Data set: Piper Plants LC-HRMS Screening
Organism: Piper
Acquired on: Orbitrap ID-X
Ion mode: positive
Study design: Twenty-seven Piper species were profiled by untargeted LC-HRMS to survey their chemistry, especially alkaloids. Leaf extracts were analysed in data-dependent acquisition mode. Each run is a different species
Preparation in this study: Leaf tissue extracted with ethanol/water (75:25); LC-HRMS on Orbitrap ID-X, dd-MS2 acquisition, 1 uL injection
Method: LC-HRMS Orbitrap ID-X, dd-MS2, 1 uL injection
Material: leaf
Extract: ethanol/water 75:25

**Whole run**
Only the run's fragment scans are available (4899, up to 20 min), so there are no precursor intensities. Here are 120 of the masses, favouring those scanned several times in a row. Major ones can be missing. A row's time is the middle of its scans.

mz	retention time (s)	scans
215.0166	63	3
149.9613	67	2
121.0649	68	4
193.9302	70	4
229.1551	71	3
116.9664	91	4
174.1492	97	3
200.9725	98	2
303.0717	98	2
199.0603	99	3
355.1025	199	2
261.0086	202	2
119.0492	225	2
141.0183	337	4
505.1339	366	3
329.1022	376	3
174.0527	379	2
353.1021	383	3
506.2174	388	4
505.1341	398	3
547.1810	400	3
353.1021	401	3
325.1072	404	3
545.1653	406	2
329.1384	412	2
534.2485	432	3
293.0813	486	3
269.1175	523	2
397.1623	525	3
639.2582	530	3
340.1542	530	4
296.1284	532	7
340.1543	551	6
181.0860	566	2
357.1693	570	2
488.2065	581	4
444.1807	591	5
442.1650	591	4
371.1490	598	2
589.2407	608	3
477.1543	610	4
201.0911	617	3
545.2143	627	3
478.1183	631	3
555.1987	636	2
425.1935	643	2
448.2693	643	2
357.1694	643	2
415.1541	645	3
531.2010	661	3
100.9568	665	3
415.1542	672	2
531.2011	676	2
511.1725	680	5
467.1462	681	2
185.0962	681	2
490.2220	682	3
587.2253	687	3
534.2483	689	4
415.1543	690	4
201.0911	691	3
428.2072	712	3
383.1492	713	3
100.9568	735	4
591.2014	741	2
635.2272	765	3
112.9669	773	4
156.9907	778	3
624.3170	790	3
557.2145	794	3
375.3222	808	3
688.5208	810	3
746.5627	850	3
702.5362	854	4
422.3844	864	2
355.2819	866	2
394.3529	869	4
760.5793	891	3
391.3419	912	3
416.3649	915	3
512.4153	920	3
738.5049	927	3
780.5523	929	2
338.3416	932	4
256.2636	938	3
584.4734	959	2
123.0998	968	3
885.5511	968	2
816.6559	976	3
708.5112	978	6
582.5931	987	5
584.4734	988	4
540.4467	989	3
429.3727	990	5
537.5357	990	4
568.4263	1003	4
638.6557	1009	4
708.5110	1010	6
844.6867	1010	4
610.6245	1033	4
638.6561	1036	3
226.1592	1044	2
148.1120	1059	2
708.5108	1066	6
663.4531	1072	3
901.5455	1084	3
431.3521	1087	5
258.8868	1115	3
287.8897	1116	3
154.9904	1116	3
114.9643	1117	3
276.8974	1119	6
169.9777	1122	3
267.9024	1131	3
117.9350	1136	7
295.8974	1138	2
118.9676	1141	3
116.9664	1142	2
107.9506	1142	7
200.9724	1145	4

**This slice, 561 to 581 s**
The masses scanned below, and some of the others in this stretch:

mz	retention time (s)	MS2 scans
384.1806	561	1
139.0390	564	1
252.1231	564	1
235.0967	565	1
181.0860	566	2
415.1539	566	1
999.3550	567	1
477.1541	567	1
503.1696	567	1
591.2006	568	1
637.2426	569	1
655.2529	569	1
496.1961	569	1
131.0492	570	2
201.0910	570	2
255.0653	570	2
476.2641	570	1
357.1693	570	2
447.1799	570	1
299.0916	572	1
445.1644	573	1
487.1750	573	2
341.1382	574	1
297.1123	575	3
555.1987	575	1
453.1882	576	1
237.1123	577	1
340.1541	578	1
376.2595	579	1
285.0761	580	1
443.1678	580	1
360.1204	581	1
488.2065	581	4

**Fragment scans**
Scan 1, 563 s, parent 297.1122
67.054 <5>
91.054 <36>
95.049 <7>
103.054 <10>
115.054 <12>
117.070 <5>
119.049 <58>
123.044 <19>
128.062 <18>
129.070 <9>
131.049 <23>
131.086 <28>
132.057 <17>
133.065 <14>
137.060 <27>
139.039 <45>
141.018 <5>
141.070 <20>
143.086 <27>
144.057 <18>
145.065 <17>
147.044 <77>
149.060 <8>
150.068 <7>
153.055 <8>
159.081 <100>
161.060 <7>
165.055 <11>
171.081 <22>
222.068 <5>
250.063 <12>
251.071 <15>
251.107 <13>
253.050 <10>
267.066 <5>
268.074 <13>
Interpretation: Composition C18H17O4+; not identified further.
Peak formulas, by exact mass: 67.054 = C5H7+; 91.054 = C7H7+; 95.049 = C6H7O+; 103.054 = C8H7+; 115.054 = C9H7+; 117.070 = C9H9+; 119.049 = C8H7O+; 123.044 = C7H7O2+; 128.062 = C10H8+•; 129.070 = C10H9+; 131.049 = C9H7O+; 131.086 = C10H11+; 132.057 = C9H8O+•; 133.065 = C9H9O+; 137.060 = C8H9O2+; 139.039 = C7H7O3+; 141.018 = C6H5O4+; 141.070 = C11H9+; 143.086 = C11H11+; 144.057 = C10H8O+•; 145.065 = C10H9O+; 147.044 = C9H7O2+; 149.060 = C9H9O2+; 153.055 = C8H9O3+; 159.081 = C11H11O+; 161.060 = C10H9O2+; 165.055 = C9H9O3+; 171.081 = C12H11O+; 250.063 = C16H10O3+•; 251.071 = C16H11O3+ loss of C2H6O; 251.107 = C17H15O2+ loss of CH2O2; 253.050 = C15H9O4+ loss of C3H8; 268.074 = C16H12O4+•

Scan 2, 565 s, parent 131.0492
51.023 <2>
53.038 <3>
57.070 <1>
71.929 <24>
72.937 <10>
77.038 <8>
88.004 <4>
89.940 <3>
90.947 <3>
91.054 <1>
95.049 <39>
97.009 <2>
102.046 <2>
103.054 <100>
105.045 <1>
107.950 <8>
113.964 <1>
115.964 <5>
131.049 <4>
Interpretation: Composition C9H7O+; not identified further.
Peak formulas, by exact mass: 77.038 = C6H5+ loss of C3H2O; 103.054 = C8H7+ loss of CO; 131.049 = C9H7O+ (precursor)

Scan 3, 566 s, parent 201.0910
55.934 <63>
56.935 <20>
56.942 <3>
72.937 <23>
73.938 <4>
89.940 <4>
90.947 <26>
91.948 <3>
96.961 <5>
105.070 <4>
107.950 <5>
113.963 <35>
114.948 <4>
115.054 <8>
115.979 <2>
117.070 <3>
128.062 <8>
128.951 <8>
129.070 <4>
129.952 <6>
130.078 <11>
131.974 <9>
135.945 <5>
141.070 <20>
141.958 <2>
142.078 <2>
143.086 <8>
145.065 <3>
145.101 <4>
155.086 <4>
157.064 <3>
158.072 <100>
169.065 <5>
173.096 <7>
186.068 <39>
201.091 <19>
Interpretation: Ion formula probably C13H13O2+.
Peak formulas, by exact mass: 105.070 = C8H9+ loss of C5H4O2; 115.054 = C9H7+ loss of C4H6O2; 129.070 = C10H9+ loss of C3H4O2; 130.078 = C10H10+•; 141.070 = C11H9+ loss of C2H4O2; 143.086 = C11H11+ loss of C2H2O2; 145.101 = C11H13+ loss of C2O2; 155.086 = C12H11+ loss of CH2O2; 158.072 = C11H10O+•; 169.065 = C12H9O+ loss of CH4O; 173.096 = C12H13O+ loss of CO; 186.068 = C12H10O2+•; 201.091 = C13H13O2+ (precursor)

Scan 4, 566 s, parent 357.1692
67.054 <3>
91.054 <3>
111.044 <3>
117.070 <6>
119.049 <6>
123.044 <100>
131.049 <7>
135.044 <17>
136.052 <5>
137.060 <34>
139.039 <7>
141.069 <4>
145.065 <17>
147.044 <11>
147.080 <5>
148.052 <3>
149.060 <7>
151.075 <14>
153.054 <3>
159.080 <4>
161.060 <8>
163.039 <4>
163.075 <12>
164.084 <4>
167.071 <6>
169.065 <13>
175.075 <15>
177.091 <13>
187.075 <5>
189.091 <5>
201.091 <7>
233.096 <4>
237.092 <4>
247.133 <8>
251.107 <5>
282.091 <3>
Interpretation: C21H25O5+; most likely C21H24O5 as [M+H]+. No structure assigned.
Peak formulas, by exact mass: 117.070 = C9H9+; 119.049 = C8H7O+; 123.044 = C7H7O2+; 131.049 = C9H7O+; 135.044 = C8H7O2+; 137.060 = C8H9O2+; 139.039 = C7H7O3+; 141.069 = C11H9+; 145.065 = C10H9O+; 147.044 = C9H7O2+; 147.080 = C10H11O+; 149.060 = C9H9O2+; 151.075 = C9H11O2+; 161.060 = C10H9O2+; 163.075 = C10H11O2+; 167.071 = C9H11O3+; 169.065 = C12H9O+; 175.075 = C11H11O2+; 177.091 = C11H13O2+; 187.075 = C12H11O2+; 189.091 = C12H13O2+; 201.091 = C13H13O2+; 247.133 = C15H19O3+; 251.107 = C17H15O2+

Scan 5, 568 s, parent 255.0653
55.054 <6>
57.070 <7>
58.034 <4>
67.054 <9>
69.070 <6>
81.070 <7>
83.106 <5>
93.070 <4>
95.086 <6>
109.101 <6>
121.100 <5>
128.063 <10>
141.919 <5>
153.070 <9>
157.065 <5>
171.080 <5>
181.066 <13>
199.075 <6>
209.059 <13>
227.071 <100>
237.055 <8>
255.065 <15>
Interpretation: C15H11O4+; most likely C15H10O4 as [M+H]+. No structure assigned.

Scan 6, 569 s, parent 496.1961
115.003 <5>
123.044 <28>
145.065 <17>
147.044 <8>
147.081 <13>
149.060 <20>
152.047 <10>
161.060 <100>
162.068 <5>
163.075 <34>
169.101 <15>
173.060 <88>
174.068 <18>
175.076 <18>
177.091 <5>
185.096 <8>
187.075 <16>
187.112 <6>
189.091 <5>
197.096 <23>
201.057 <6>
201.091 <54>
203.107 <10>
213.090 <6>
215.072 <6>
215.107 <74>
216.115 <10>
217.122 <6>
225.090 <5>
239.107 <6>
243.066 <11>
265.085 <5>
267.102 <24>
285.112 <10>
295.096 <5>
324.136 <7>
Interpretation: Low-mass fragments fit 169.101 C13H13+, 123.044 C7H7O2+, 115.003 C4H3O4+. Formula: undetermined. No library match.

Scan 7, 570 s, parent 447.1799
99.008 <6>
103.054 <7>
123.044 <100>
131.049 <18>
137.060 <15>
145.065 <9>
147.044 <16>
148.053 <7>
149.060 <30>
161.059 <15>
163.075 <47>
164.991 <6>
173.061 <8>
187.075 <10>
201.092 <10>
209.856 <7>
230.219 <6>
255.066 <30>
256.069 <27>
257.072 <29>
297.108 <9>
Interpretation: Ion formula probably C27H27O6+.
Peak formulas, by exact mass: 99.008 = C4H3O3+; 103.054 = C8H7+; 123.044 = C7H7O2+; 131.049 = C9H7O+; 137.060 = C8H9O2+; 145.065 = C10H9O+; 147.044 = C9H7O2+; 149.060 = C9H9O2+; 161.059 = C10H9O2+; 163.075 = C10H11O2+; 187.075 = C12H11O2+; 201.092 = C13H13O2+; 255.066 = C15H11O4+
Ranked candidates for C27H26O6 [M+H]+: C=CCc1ccc2c(c1)OC(c1ccc(O)c(O)c1)C(Cc1cc(O)c(O)cc1CC=C)O2 (0.17); not listed (0.83)

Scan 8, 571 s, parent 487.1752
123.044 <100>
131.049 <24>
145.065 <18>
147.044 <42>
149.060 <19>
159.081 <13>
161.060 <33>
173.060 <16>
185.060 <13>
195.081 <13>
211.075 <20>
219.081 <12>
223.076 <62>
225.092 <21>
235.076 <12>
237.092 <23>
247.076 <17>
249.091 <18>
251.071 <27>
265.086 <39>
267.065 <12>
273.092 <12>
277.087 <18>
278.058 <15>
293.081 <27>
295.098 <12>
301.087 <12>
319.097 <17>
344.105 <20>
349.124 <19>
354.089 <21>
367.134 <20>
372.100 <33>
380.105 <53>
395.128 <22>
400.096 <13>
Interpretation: Ion formula probably C29H27O7+.
Peak formulas, by exact mass: 123.044 = C7H7O2+; 131.049 = C9H7O+; 145.065 = C10H9O+; 147.044 = C9H7O2+; 149.060 = C9H9O2+; 159.081 = C11H11O+; 161.060 = C10H9O2+; 173.060 = C11H9O2+; 185.060 = C12H9O2+; 211.075 = C14H11O2+; 219.081 = C16H11O+; 223.076 = C15H11O2+; 235.076 = C16H11O2+; 247.076 = C17H11O2+; 249.091 = C17H13O2+; 251.071 = C16H11O3+; 265.086 = C17H13O3+; 267.065 = C16H11O4+; 273.092 = C19H13O2+; 293.081 = C18H13O4+; 301.087 = C20H13O3+; 354.089 = C23H14O4+•; 367.134 = C25H19O3+; 372.100 = C23H16O5+•; 395.128 = C26H19O4+ loss of C3H8O3

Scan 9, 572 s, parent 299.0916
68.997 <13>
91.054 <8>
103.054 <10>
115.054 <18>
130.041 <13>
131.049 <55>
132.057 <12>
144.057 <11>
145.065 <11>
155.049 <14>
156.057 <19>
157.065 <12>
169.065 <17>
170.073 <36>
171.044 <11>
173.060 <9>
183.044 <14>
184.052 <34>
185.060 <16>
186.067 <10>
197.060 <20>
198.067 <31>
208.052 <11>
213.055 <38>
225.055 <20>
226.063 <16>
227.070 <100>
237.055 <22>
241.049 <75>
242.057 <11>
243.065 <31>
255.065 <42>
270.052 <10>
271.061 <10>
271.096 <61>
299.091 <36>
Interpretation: Composition C17H15O5+; not identified further.
Peak formulas, by exact mass: 68.997 = C3HO2+; 91.054 = C7H7+; 103.054 = C8H7+; 115.054 = C9H7+; 130.041 = C9H6O+•; 131.049 = C9H7O+; 132.057 = C9H8O+•; 144.057 = C10H8O+•; 145.065 = C10H9O+; 155.049 = C11H7O+; 156.057 = C11H8O+•; 157.065 = C11H9O+; 169.065 = C12H9O+; 170.073 = C12H10O+•; 171.044 = C11H7O2+; 173.060 = C11H9O2+; 183.044 = C12H7O2+; 184.052 = C12H8O2+•; 185.060 = C12H9O2+; 186.067 = C12H10O2+•; 197.060 = C13H9O2+; 198.067 = C13H10O2+•; 208.052 = C14H8O2+•; 213.055 = C13H9O3+ loss of C4H6O2; 225.055 = C14H9O3+ loss of C3H6O2; 226.063 = C14H10O3+•; 227.070 = C14H11O3+ loss of C3H4O2; 237.055 = C15H9O3+ loss of C2H6O2; 241.049 = C14H9O4+ loss of C3H6O; 242.057 = C14H10O4+•; 243.065 = C14H11O4+ loss of C3H4O; 255.065 = C15H11O4+ loss of C2H4O; 271.096 = C16H15O4+ loss of CO; 299.091 = C17H15O5+ (precursor)

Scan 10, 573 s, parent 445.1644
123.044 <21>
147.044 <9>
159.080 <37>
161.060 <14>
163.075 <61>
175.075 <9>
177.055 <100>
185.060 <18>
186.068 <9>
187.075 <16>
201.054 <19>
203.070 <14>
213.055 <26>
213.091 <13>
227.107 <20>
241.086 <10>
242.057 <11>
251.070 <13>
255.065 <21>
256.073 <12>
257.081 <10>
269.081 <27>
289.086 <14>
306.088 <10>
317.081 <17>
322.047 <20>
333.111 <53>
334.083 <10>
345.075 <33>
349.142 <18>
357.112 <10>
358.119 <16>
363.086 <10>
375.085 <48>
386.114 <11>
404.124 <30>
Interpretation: Ion formula probably C27H25O6+.
Peak formulas, by exact mass: 123.044 = C7H7O2+; 147.044 = C9H7O2+; 159.080 = C11H11O+; 161.060 = C10H9O2+; 163.075 = C10H11O2+; 175.075 = C11H11O2+; 177.055 = C10H9O3+; 185.060 = C12H9O2+; 187.075 = C12H11O2+; 201.054 = C12H9O3+; 203.070 = C12H11O3+; 213.055 = C13H9O3+; 213.091 = C14H13O2+; 227.107 = C15H15O2+; 241.086 = C15H13O3+; 242.057 = C14H10O4+•; 251.070 = C16H11O3+; 255.065 = C15H11O4+; 256.073 = C15H12O4+•; 257.081 = C15H13O4+; 269.081 = C16H13O4+; 289.086 = C19H13O3+; 306.088 = C19H14O4+•; 317.081 = C20H13O4+; 322.047 = C18H10O6+•; 333.111 = C21H17O4+; 334.083 = C20H14O5+•; 345.075 = C21H13O5+; 349.142 = C22H21O4+ loss of C5H4O2; 357.112 = C23H17O4+ loss of C4H8O2; 358.119 = C23H18O4+•; 363.086 = C21H15O6+ loss of C6H10; 375.085 = C22H15O6+ loss of C5H10; 386.114 = C24H18O5+•; 404.124 = C24H20O6+•

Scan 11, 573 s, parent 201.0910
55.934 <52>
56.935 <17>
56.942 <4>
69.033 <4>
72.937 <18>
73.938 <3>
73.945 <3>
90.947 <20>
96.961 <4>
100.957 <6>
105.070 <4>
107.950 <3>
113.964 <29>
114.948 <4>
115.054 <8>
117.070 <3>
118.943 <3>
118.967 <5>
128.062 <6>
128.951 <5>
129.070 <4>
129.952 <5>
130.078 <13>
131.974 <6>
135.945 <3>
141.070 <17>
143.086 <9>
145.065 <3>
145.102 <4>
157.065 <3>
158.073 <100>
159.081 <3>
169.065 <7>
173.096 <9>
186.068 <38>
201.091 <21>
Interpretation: Ion formula probably C13H13O2+.
Peak formulas, by exact mass: 105.070 = C8H9+ loss of C5H4O2; 115.054 = C9H7+ loss of C4H6O2; 130.078 = C10H10+•; 141.070 = C11H9+ loss of C2H4O2; 143.086 = C11H11+ loss of C2H2O2; 158.073 = C11H10O+•; 169.065 = C12H9O+ loss of CH4O; 173.096 = C12H13O+ loss of CO; 186.068 = C12H10O2+•; 201.091 = C13H13O2+ (precursor)

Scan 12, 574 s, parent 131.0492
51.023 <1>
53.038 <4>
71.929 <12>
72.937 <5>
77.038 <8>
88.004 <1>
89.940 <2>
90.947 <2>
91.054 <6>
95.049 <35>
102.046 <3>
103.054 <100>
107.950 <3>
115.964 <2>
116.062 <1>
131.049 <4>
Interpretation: Composition C9H7O+; not identified further.
Peak formulas, by exact mass: 77.038 = C6H5+ loss of C3H2O; 103.054 = C8H7+ loss of CO; 131.049 = C9H7O+ (precursor)

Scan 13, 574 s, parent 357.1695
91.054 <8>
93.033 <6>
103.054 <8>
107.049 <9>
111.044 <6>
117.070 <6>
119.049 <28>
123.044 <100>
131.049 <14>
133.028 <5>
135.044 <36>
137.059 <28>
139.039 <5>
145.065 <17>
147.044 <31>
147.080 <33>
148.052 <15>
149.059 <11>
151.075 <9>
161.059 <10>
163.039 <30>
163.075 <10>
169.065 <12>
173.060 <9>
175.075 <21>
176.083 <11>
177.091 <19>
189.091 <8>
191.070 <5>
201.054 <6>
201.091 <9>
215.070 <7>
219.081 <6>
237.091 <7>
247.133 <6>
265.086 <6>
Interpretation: Ion formula probably C21H25O5+.
Peak formulas, by exact mass: 91.054 = C7H7+; 93.033 = C6H5O+; 103.054 = C8H7+; 107.049 = C7H7O+; 111.044 = C6H7O2+; 117.070 = C9H9+; 119.049 = C8H7O+; 123.044 = C7H7O2+; 131.049 = C9H7O+; 133.028 = C8H5O2+; 135.044 = C8H7O2+; 137.059 = C8H9O2+; 139.039 = C7H7O3+; 145.065 = C10H9O+; 147.044 = C9H7O2+; 147.080 = C10H11O+; 148.052 = C9H8O2+•; 149.059 = C9H9O2+; 151.075 = C9H11O2+; 161.059 = C10H9O2+; 163.039 = C9H7O3+; 163.075 = C10H11O2+; 169.065 = C12H9O+; 173.060 = C11H9O2+; 175.075 = C11H11O2+; 176.083 = C11H12O2+•; 177.091 = C11H13O2+; 189.091 = C12H13O2+; 191.070 = C11H11O3+; 201.054 = C12H9O3+; 201.091 = C13H13O2+; 215.070 = C13H11O3+; 237.091 = C16H13O2+; 247.133 = C15H19O3+

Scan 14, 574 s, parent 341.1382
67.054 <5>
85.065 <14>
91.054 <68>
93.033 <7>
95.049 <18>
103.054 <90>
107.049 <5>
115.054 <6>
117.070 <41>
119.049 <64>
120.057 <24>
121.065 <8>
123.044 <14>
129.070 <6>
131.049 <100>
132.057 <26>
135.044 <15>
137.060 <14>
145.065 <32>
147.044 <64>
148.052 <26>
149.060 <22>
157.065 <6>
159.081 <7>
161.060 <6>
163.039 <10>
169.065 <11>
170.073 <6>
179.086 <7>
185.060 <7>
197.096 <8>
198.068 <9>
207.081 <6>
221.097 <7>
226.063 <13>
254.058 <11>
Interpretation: Composition C20H21O5+; not identified further.
Peak formulas, by exact mass: 67.054 = C5H7+; 85.065 = C5H9O+; 91.054 = C7H7+; 93.033 = C6H5O+; 95.049 = C6H7O+; 103.054 = C8H7+; 107.049 = C7H7O+; 115.054 = C9H7+; 117.070 = C9H9+; 119.049 = C8H7O+; 120.057 = C8H8O+•; 121.065 = C8H9O+; 123.044 = C7H7O2+; 129.070 = C10H9+; 131.049 = C9H7O+; 132.057 = C9H8O+•; 135.044 = C8H7O2+; 137.060 = C8H9O2+; 145.065 = C10H9O+; 147.044 = C9H7O2+; 148.052 = C9H8O2+•; 149.060 = C9H9O2+; 157.065 = C11H9O+; 159.081 = C11H11O+; 161.060 = C10H9O2+; 163.039 = C9H7O3+; 169.065 = C12H9O+; 179.086 = C14H11+; 185.060 = C12H9O2+; 197.096 = C14H13O+; 207.081 = C15H11O+; 221.097 = C16H13O+; 226.063 = C14H10O3+•; 254.058 = C15H10O4+•

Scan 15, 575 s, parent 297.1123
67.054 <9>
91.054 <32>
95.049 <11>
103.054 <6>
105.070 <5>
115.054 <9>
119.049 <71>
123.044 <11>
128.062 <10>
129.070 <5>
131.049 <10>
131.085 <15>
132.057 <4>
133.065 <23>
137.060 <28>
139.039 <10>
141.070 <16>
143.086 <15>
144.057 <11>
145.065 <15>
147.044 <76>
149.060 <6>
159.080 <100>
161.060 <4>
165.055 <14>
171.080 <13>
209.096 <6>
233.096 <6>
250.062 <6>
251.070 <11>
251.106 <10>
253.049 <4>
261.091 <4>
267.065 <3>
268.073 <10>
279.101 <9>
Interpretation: Composition C18H17O4+; not identified further.
Peak formulas, by exact mass: 67.054 = C5H7+; 91.054 = C7H7+; 95.049 = C6H7O+; 103.054 = C8H7+; 105.070 = C8H9+; 115.054 = C9H7+; 119.049 = C8H7O+; 123.044 = C7H7O2+; 128.062 = C10H8+•; 129.070 = C10H9+; 131.049 = C9H7O+; 131.085 = C10H11+; 133.065 = C9H9O+; 137.060 = C8H9O2+; 139.039 = C7H7O3+; 141.070 = C11H9+; 143.086 = C11H11+; 144.057 = C10H8O+•; 145.065 = C10H9O+; 147.044 = C9H7O2+; 149.060 = C9H9O2+; 159.080 = C11H11O+; 165.055 = C9H9O3+; 171.080 = C12H11O+; 209.096 = C15H13O+ loss of C3H4O3; 233.096 = C17H13O+ loss of CH2O2 + H2O; 251.070 = C16H11O3+ loss of C2H6O; 251.106 = C17H15O2+ loss of CH2O2; 261.091 = C18H13O2+ loss of 2 H2O; 279.101 = C18H15O3+ loss of H2O

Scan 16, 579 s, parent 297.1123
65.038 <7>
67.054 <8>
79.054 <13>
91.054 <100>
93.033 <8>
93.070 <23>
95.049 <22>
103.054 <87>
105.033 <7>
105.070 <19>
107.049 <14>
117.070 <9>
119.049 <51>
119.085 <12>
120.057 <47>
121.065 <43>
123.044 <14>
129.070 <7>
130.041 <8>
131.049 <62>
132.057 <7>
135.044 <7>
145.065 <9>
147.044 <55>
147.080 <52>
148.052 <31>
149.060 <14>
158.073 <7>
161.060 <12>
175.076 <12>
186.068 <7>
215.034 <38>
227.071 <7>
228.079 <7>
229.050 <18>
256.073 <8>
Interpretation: Composition C18H17O4+; not identified further.
Peak formulas, by exact mass: 65.038 = C5H5+; 67.054 = C5H7+; 79.054 = C6H7+; 91.054 = C7H7+; 93.033 = C6H5O+; 93.070 = C7H9+; 95.049 = C6H7O+; 103.054 = C8H7+; 105.033 = C7H5O+; 105.070 = C8H9+; 107.049 = C7H7O+; 117.070 = C9H9+; 119.049 = C8H7O+; 119.085 = C9H11+; 120.057 = C8H8O+•; 121.065 = C8H9O+; 123.044 = C7H7O2+; 129.070 = C10H9+; 131.049 = C9H7O+; 135.044 = C8H7O2+; 145.065 = C10H9O+; 147.044 = C9H7O2+; 147.080 = C10H11O+; 148.052 = C9H8O2+•; 149.060 = C9H9O2+; 161.060 = C10H9O2+; 175.076 = C11H11O2+; 215.034 = C12H7O4+ loss of C6H10; 227.071 = C14H11O3+ loss of C4H6O; 229.050 = C13H9O4+ loss of C5H8

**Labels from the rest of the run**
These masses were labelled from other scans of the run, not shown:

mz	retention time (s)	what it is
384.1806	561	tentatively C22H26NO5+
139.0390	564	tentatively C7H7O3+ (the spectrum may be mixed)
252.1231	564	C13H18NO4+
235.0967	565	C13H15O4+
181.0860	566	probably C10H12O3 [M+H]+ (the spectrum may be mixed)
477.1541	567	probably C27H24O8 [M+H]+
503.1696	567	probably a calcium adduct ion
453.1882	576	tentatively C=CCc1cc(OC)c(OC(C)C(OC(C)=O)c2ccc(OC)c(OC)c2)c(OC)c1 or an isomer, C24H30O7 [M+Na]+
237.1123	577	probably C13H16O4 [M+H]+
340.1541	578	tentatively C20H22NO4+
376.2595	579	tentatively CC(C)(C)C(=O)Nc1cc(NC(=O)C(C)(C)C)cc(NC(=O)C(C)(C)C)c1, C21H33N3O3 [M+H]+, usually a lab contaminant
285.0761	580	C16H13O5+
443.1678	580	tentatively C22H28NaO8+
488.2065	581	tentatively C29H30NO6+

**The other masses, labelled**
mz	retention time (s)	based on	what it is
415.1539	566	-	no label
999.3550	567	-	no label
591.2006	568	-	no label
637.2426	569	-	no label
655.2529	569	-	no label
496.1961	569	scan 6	no label
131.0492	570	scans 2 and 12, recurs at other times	C9H7O+ (perhaps background, or a peak's tail)
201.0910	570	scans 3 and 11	tentatively C13H13O2+
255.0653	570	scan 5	probably C15H10O4 [M+H]+
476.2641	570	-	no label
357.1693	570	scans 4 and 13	probably C21H24O5 [M+H]+
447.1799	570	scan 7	tentatively C27H27O6+
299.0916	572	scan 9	C17H15O5+
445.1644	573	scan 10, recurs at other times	tentatively C27H25O6+ (perhaps background, or a peak's tail)
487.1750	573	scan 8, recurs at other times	tentatively C29H27O7+ (perhaps background, or a peak's tail)
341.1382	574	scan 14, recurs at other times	C20H21O5+ (perhaps background, or a peak's tail)
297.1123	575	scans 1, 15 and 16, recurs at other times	C18H17O4+ (perhaps background, or a peak's tail)
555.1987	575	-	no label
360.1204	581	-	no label